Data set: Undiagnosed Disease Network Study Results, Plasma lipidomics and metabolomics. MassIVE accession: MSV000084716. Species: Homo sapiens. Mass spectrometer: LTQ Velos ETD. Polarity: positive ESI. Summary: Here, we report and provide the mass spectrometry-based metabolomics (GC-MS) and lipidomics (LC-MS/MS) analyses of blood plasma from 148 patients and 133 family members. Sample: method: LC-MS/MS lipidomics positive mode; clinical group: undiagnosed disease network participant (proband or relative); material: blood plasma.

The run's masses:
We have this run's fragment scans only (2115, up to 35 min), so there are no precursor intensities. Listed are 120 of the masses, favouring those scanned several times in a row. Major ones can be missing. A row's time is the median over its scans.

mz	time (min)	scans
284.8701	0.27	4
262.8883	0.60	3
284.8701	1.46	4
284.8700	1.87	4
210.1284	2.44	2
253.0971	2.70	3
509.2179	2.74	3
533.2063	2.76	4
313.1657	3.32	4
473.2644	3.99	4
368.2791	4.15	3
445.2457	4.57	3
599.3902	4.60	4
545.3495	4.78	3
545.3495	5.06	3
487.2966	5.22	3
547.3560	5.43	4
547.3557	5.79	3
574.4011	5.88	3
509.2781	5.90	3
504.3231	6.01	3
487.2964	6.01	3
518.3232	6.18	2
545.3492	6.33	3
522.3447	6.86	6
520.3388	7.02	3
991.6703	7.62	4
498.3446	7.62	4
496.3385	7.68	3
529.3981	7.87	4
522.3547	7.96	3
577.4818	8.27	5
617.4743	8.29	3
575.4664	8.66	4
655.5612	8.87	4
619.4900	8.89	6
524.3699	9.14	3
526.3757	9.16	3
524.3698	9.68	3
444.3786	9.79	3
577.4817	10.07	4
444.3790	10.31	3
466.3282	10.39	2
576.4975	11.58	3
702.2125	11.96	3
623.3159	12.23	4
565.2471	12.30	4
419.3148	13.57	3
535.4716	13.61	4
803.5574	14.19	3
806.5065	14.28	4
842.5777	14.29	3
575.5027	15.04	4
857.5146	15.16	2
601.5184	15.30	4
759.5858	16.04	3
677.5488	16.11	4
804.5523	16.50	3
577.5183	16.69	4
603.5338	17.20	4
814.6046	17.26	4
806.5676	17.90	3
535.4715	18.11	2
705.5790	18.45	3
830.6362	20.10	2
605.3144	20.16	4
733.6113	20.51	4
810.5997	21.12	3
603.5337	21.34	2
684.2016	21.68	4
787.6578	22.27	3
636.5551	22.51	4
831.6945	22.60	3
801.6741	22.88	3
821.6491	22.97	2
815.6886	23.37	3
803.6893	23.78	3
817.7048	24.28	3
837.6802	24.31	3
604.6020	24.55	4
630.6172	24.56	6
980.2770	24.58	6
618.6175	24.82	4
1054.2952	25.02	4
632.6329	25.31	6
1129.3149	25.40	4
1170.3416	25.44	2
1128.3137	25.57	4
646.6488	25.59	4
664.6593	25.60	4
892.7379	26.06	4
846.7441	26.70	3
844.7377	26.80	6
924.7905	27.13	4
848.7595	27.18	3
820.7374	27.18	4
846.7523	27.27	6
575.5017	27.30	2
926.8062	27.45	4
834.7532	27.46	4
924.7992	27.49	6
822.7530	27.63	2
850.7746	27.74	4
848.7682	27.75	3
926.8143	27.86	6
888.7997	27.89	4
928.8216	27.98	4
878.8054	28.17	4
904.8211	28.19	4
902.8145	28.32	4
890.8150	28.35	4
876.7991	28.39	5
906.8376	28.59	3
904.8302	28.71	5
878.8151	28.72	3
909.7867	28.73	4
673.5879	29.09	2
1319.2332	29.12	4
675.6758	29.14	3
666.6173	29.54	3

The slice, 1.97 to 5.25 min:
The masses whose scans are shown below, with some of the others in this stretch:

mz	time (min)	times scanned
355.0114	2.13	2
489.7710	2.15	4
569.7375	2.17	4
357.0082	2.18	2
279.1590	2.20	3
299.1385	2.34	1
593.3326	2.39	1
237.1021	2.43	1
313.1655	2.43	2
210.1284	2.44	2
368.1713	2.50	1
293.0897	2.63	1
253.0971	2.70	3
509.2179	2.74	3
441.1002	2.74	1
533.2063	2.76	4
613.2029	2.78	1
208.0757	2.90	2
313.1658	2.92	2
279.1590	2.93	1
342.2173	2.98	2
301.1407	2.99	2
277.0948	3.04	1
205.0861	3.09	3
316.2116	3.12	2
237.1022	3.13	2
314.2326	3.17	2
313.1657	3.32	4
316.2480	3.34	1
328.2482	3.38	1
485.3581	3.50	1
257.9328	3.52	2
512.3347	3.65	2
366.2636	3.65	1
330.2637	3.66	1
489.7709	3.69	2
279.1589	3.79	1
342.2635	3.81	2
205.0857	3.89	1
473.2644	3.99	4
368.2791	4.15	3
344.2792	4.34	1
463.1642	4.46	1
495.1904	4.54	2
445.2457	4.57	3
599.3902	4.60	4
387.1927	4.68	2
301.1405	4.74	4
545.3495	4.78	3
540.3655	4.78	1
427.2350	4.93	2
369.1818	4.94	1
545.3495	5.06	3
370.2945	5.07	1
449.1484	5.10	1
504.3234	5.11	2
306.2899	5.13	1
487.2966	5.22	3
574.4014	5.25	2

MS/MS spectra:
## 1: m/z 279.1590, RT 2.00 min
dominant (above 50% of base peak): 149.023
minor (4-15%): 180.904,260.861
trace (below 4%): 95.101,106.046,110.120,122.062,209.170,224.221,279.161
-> C16H23O4+; most likely C16H22O4 as [M+H]+. No structure assigned.

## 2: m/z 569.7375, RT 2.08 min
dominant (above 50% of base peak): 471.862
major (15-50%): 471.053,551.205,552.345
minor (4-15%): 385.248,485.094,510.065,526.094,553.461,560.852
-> Likely inorganic or metal-containing ion. This scan alone may not settle the call.

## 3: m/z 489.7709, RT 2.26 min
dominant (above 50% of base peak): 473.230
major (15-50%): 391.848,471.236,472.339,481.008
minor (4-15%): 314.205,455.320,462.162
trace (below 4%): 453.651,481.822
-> Likely inorganic or metal-containing ion. This scan alone may not settle the call.

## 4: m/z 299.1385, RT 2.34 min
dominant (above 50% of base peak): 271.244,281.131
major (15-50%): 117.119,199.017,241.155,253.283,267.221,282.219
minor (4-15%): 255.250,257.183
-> Tentative composition C17H19N2O3+. Some main peaks are unassigned, so the spectrum may be mixed.

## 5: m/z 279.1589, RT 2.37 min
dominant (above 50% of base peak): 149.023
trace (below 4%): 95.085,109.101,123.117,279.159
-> Tentatively Dibutyl phthalate, CCCCOC(=O)c1ccccc1C(=O)OCCCC or a related isomer (C16H22O4, [M+H]+).

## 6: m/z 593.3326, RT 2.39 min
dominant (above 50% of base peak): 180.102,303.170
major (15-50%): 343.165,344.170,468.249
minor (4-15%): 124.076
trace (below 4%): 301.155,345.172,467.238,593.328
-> Fragment formulas: 468.249 C26H34N3O5+, 343.165 C19H23N2O4+, 303.170 C17H23N2O3+, 180.102 C10H14NO2+. Tentatively Urobilinogen, CCC1=C(C)C(Cc2[nH]c(Cc3[nH]c(CC4NC(=O)C(C)=C4CC)c(C)c3CCC(=O)O)c(CCC(=O)O)c2C)NC1=O (C33H44N4O6, [M+H]+).
Structure candidates for C33H44N4O6 [M+H]+, most likely first: Urobilinogen, CCC1=C(C)C(Cc2[nH]c(Cc3[nH]c(CC4NC(=O)C(C)=C4CC)c(C)c3CCC(=O)O)c(CCC(=O)O)c2C)NC1=O 0.69 | CCC1=C(C)C(Cc2[nH]c(Cc3[nH]c(CC4NC(=O)C(CC)=C4C)c(C)c3CCC(=O)O)c(CCC(=O)O)c2C)NC1=O 0.06 | none of these 0.25

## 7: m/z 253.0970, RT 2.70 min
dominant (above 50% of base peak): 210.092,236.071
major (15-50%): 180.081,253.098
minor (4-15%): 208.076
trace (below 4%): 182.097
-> Fragment formulas: 236.071 C15H10NO2+, 210.092 C14H12NO+, 180.081 C13H10N+. C15H13N2O2+; most likely C15H12N2O2 as [M+H]+. No structure assigned. Likely class: Benzazepines.

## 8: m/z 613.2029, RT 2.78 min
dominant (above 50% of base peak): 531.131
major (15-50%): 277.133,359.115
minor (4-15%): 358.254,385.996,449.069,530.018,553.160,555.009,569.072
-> Formula candidates: C31H37N2O7S2+, score 0.10.

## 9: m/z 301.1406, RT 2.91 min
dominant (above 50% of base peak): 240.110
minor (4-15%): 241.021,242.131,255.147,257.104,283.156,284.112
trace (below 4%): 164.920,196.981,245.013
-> The ion is C16H22NaO4+. Another ion of the same compound would help confirm this.

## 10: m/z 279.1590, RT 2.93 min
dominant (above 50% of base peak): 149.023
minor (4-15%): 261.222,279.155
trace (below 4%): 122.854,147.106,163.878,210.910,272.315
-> C16H23O4+; most likely C16H22O4 as [M+H]+. No structure assigned. Likely class: Benzene and substituted derivatives.
Structure candidates for C16H22O4 [M+H]+, most likely first: Dibutyl phthalate, CCCCOC(=O)c1ccccc1C(=O)OCCCC 0.29 | Diisobutyl phthalate, CC(C)COC(=O)c1ccccc1C(=O)OCC(C)C 0.06 | Octyl hydrogen phthalate, CCCCCCCCOC(=O)c1ccccc1C(=O)O 0.05 | none of these 0.60

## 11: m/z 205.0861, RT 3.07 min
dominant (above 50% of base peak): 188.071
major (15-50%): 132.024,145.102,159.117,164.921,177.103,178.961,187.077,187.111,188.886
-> Precursor loses H2O to 187.077. Fragments with one fitting formula: 145.102 C11H13+.

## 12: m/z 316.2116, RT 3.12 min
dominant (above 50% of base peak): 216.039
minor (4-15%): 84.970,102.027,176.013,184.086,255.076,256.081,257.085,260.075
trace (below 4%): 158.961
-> Tentative composition C16H30NO5+. This scan alone may not settle the call. Some main peaks are unassigned, so the spectrum may be mixed.

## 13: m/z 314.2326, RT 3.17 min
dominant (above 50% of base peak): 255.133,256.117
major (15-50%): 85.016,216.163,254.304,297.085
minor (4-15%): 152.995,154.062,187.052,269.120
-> Tentative composition C17H32NO4+. This scan alone may not settle the call. Some main peaks are unassigned, so the spectrum may be mixed.

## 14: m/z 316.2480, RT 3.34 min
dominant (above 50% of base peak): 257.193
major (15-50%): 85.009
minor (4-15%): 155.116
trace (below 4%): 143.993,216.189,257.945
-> Tentative composition C17H34NO4+. This scan alone may not settle the call. Some main peaks are unassigned, so the spectrum may be mixed.

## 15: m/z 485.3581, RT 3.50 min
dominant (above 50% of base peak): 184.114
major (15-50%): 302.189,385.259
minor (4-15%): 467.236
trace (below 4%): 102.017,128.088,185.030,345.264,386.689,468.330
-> The ion is C26H49N2O6+. This scan alone may not settle the call. Some main peaks are unassigned, so the spectrum may be mixed.

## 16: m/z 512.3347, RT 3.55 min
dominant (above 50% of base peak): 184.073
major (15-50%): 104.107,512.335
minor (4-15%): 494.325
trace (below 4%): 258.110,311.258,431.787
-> A weak lead: LPC 16:0;O, C24H50NO8P, [M+H]+.

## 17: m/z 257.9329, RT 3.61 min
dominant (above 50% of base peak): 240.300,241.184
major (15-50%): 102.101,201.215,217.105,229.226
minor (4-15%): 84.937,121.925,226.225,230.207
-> No confident match or formula.

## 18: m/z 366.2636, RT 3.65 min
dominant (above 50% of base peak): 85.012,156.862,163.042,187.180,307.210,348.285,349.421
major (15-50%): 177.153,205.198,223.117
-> Tentative composition C21H36NO4+. This scan alone may not settle the call. Some main peaks are unassigned, so the spectrum may be mixed.

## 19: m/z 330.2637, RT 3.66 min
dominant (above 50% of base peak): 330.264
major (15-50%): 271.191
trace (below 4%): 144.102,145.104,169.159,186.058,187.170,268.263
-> Assigned product ions: 271.191 C15H27O4+, 169.159 C11H21O+, 144.102 C7H14NO2+. The ion is C18H36NO4+.

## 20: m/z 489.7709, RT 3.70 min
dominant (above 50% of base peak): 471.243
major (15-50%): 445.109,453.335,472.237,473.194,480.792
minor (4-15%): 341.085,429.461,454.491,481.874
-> Likely inorganic or metal-containing ion. This scan alone may not settle the call.

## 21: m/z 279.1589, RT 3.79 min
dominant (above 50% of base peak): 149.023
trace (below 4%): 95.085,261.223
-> Tentatively Dibutyl phthalate, CCCCOC(=O)c1ccccc1C(=O)OCCCC or a related isomer (C16H22O4, [M+H]+). Likely class: Benzene and substituted derivatives.

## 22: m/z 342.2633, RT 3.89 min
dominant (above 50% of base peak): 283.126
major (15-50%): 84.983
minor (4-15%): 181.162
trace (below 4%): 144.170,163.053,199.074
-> Tentative composition C19H36NO4+. This scan alone may not settle the call. Some main peaks are unassigned, so the spectrum may be mixed.

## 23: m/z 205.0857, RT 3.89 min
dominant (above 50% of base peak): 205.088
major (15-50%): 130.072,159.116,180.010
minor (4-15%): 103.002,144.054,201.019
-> Tentative composition C12H13O3+. This scan alone may not settle the call.

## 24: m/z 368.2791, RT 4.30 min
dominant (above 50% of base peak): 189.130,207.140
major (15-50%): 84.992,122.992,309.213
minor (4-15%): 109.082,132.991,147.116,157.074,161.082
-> Tentative composition C21H38NO4+. Some main peaks are unassigned, so the spectrum may be mixed.

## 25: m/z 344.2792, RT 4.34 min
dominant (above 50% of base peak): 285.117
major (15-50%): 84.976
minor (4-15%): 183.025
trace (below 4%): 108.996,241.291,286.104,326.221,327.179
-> Tentative composition C19H38NO4+. This scan alone may not settle the call. Some main peaks are unassigned, so the spectrum may be mixed.

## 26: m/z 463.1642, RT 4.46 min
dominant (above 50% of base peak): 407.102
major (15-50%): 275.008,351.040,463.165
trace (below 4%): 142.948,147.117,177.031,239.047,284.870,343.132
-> Precursor loses C4H8 to 407.102. Formula candidates: C29H23N2O4+, score 0.68. Top candidate: [M+H]+ of C29H22N2O4.

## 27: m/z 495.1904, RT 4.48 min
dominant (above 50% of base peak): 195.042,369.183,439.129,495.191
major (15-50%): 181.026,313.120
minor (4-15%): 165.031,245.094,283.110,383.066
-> Precursor loses C4H8 to 439.129. Formula candidates: C21H37O9P2+, score 0.79. Top candidate: [M+H]+ of C21H36O9P2. Assuming C21H37O9P2+: peaks explained: 439.129 C17H29O9P2+, 195.042 C6H12O5P+.

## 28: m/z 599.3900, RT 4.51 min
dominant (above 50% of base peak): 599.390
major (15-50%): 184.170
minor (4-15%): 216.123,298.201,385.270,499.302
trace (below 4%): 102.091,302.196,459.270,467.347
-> Fragments with one fitting formula: 102.091 C5H12NO+. Formula candidates: C31H55N2O9+, score 0.33.

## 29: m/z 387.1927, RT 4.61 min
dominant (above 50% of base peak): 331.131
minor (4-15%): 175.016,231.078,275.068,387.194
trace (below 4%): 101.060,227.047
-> Precursor loses C4H8 to 331.131. Tentative composition C22H23N6O+. Possibly formed in the source.

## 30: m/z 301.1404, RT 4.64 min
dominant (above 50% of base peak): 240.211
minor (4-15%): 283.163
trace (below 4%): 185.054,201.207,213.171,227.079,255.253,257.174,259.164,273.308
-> The ion is C16H22NaO4+. Another ion of the same compound would help confirm this. Some main peaks are unassigned, so the spectrum may be mixed.

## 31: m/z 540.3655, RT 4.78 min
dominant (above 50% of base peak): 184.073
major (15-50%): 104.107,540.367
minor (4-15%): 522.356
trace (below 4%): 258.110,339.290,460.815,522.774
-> Precursor loses H2O to 522.356. C26H55NO8P+; most likely C26H54NO8P as [M+H]+. No structure assigned. Likely class: Glycerophospholipids.

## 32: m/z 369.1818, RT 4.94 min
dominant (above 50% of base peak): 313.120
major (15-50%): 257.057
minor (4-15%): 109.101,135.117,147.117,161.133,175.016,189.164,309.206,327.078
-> Precursor loses C4H8 to 313.120. Tentative composition C21H25N2O4+. This scan alone may not settle the call.

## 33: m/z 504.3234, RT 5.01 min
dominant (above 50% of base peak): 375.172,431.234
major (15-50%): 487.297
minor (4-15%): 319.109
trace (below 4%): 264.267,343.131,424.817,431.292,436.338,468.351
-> Precursor loses NH3 to 487.297. Tentative composition C29H47NO4P+.
Structure candidates for C29H43O4P [M+NH4]+, most likely first: CC(C)(C)c1cc2c(c(C(C)(C)C)c1)OP(=O)(O)Oc1c(cc(C(C)(C)C)cc1C(C)(C)C)C2 0.47 | none of these 0.53

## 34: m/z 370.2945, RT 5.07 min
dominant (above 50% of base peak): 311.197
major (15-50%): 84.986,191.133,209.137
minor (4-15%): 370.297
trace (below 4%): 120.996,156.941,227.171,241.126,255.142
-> Tentative composition C21H40NO4+. This scan alone may not settle the call. Some main peaks are unassigned, so the spectrum may be mixed.

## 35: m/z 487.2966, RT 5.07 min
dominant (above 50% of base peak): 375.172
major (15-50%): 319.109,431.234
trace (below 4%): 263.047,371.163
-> Precursor loses C4H8 to 431.234. Tentatively CC(C)(C)c1cc2c(c(C(C)(C)C)c1)OP(=O)(O)Oc1c(cc(C(C)(C)C)cc1C(C)(C)C)C2 (C29H43O4P, [M+H]+). Likely class: Organic phosphoric acids and derivatives.
Structure candidates for C29H43O4P [M+H]+, most likely first: CC(C)(C)c1cc2c(c(C(C)(C)C)c1)OP(=O)(O)Oc1c(cc(C(C)(C)C)cc1C(C)(C)C)C2 0.53 | CC(C)(C)c1ccc2c(C(C)(C)C)c1Cc1c(C(C)(C)C)ccc(c1C(C)(C)C)OP(=O)(O)O2 0.04 | COP1(=O)Oc2c(cc(C(C)(C)C)cc2C(C)(C)C)-c2cc(C(C)(C)C)cc(C(C)(C)C)c2O1 0.04 | CC(C)(C)c1cc2c(c(C(C)(C)C)c1)Cc1c(cc(C(C)(C)C)cc1C(C)(C)C)OP(=O)(O)O2 0.04 | none of these 0.35

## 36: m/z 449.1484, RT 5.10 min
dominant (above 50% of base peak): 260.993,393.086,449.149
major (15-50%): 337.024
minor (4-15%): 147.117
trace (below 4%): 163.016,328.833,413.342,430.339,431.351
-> Precursor loses C4H8 to 393.086. Fragments with one fitting formula: 147.117 C11H15+. Formula candidates: C20H25N4O6S+, score 0.60; C19H31O8P2+, score 0.30. Top candidate: [M+H]+ of C20H24N4O6S.

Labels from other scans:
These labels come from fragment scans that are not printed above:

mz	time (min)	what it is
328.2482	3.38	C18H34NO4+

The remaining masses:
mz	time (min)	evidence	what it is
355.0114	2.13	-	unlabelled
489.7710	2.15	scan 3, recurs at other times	probably an inorganic or metal-containing ion (perhaps background, or a peak's tail)
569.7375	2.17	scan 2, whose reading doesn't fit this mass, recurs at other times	unlabelled (perhaps background, or a peak's tail)
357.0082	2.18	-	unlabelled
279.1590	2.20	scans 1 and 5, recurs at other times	tentatively Dibutyl phthalate or an isomer, C16H22O4 [M+H]+, usually a lab contaminant (perhaps background, or a peak's tail)
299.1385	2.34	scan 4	tentatively C17H19N2O3+ (the spectrum may be mixed)
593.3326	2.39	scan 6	tentatively Urobilinogen, C33H44N4O6 [M+H]+
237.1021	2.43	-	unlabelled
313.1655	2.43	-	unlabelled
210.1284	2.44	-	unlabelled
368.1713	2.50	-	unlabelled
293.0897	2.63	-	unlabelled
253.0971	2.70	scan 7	probably C15H12N2O2 [M+H]+
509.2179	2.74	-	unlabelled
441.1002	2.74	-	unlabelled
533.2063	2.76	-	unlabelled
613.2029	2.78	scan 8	unlabelled
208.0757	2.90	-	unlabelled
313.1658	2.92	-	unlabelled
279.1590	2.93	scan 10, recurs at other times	probably C16H22O4 [M+H]+ (perhaps background, or a peak's tail)
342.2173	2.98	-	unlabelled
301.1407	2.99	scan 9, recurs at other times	probably C16H22NaO4+ (perhaps background, or a peak's tail)
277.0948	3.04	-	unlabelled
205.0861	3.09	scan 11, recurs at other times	unlabelled (perhaps background, or a peak's tail)
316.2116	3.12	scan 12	tentatively C16H30NO5+ (the spectrum may be mixed)
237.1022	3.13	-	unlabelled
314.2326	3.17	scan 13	tentatively C17H32NO4+ (the spectrum may be mixed)
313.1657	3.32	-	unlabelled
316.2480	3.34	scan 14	tentatively C17H34NO4+ (the spectrum may be mixed)
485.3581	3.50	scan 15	probably C26H49N2O6+ (the spectrum may be mixed)
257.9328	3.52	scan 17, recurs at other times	unlabelled (perhaps background, or a peak's tail)
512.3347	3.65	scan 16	tentatively LPC 16:0;O, C24H50NO8P [M+H]+
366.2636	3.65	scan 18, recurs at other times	tentatively C21H36NO4+ (the spectrum may be mixed) (perhaps background, or a peak's tail)
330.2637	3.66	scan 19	C18H36NO4+
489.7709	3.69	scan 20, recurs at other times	probably an inorganic or metal-containing ion (perhaps background, or a peak's tail)
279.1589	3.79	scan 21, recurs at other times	tentatively Dibutyl phthalate or an isomer, C16H22O4 [M+H]+, usually a lab contaminant (perhaps background, or a peak's tail)
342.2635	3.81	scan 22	tentatively C19H36NO4+ (the spectrum may be mixed)
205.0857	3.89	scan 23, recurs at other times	tentatively C12H13O3+ (perhaps background, or a peak's tail)
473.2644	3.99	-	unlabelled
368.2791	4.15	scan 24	tentatively C21H38NO4+ (the spectrum may be mixed)
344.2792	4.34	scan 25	tentatively C19H38NO4+ (the spectrum may be mixed)
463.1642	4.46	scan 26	unlabelled
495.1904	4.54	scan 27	unlabelled
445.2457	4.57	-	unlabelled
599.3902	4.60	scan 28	unlabelled
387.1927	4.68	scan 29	tentatively C22H23N6O+
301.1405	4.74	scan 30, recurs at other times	probably C16H22NaO4+ (the spectrum may be mixed) (perhaps background, or a peak's tail)
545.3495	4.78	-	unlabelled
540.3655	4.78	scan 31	probably C26H54NO8P [M+H]+
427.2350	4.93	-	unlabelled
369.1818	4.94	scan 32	tentatively C21H25N2O4+
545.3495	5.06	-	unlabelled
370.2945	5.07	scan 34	tentatively C21H40NO4+ (the spectrum may be mixed)
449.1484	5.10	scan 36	unlabelled
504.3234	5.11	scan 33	tentatively C29H47NO4P+
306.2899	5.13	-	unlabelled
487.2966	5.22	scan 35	tentatively CC(C)(C)c1cc2c(c(C(C)(C)C)c1)OP(=O)(O)Oc1c(cc(C(C)(C)C)cc1C(C)(C)C)C2, C29H43O4P [M+H]+, usually a lab contaminant
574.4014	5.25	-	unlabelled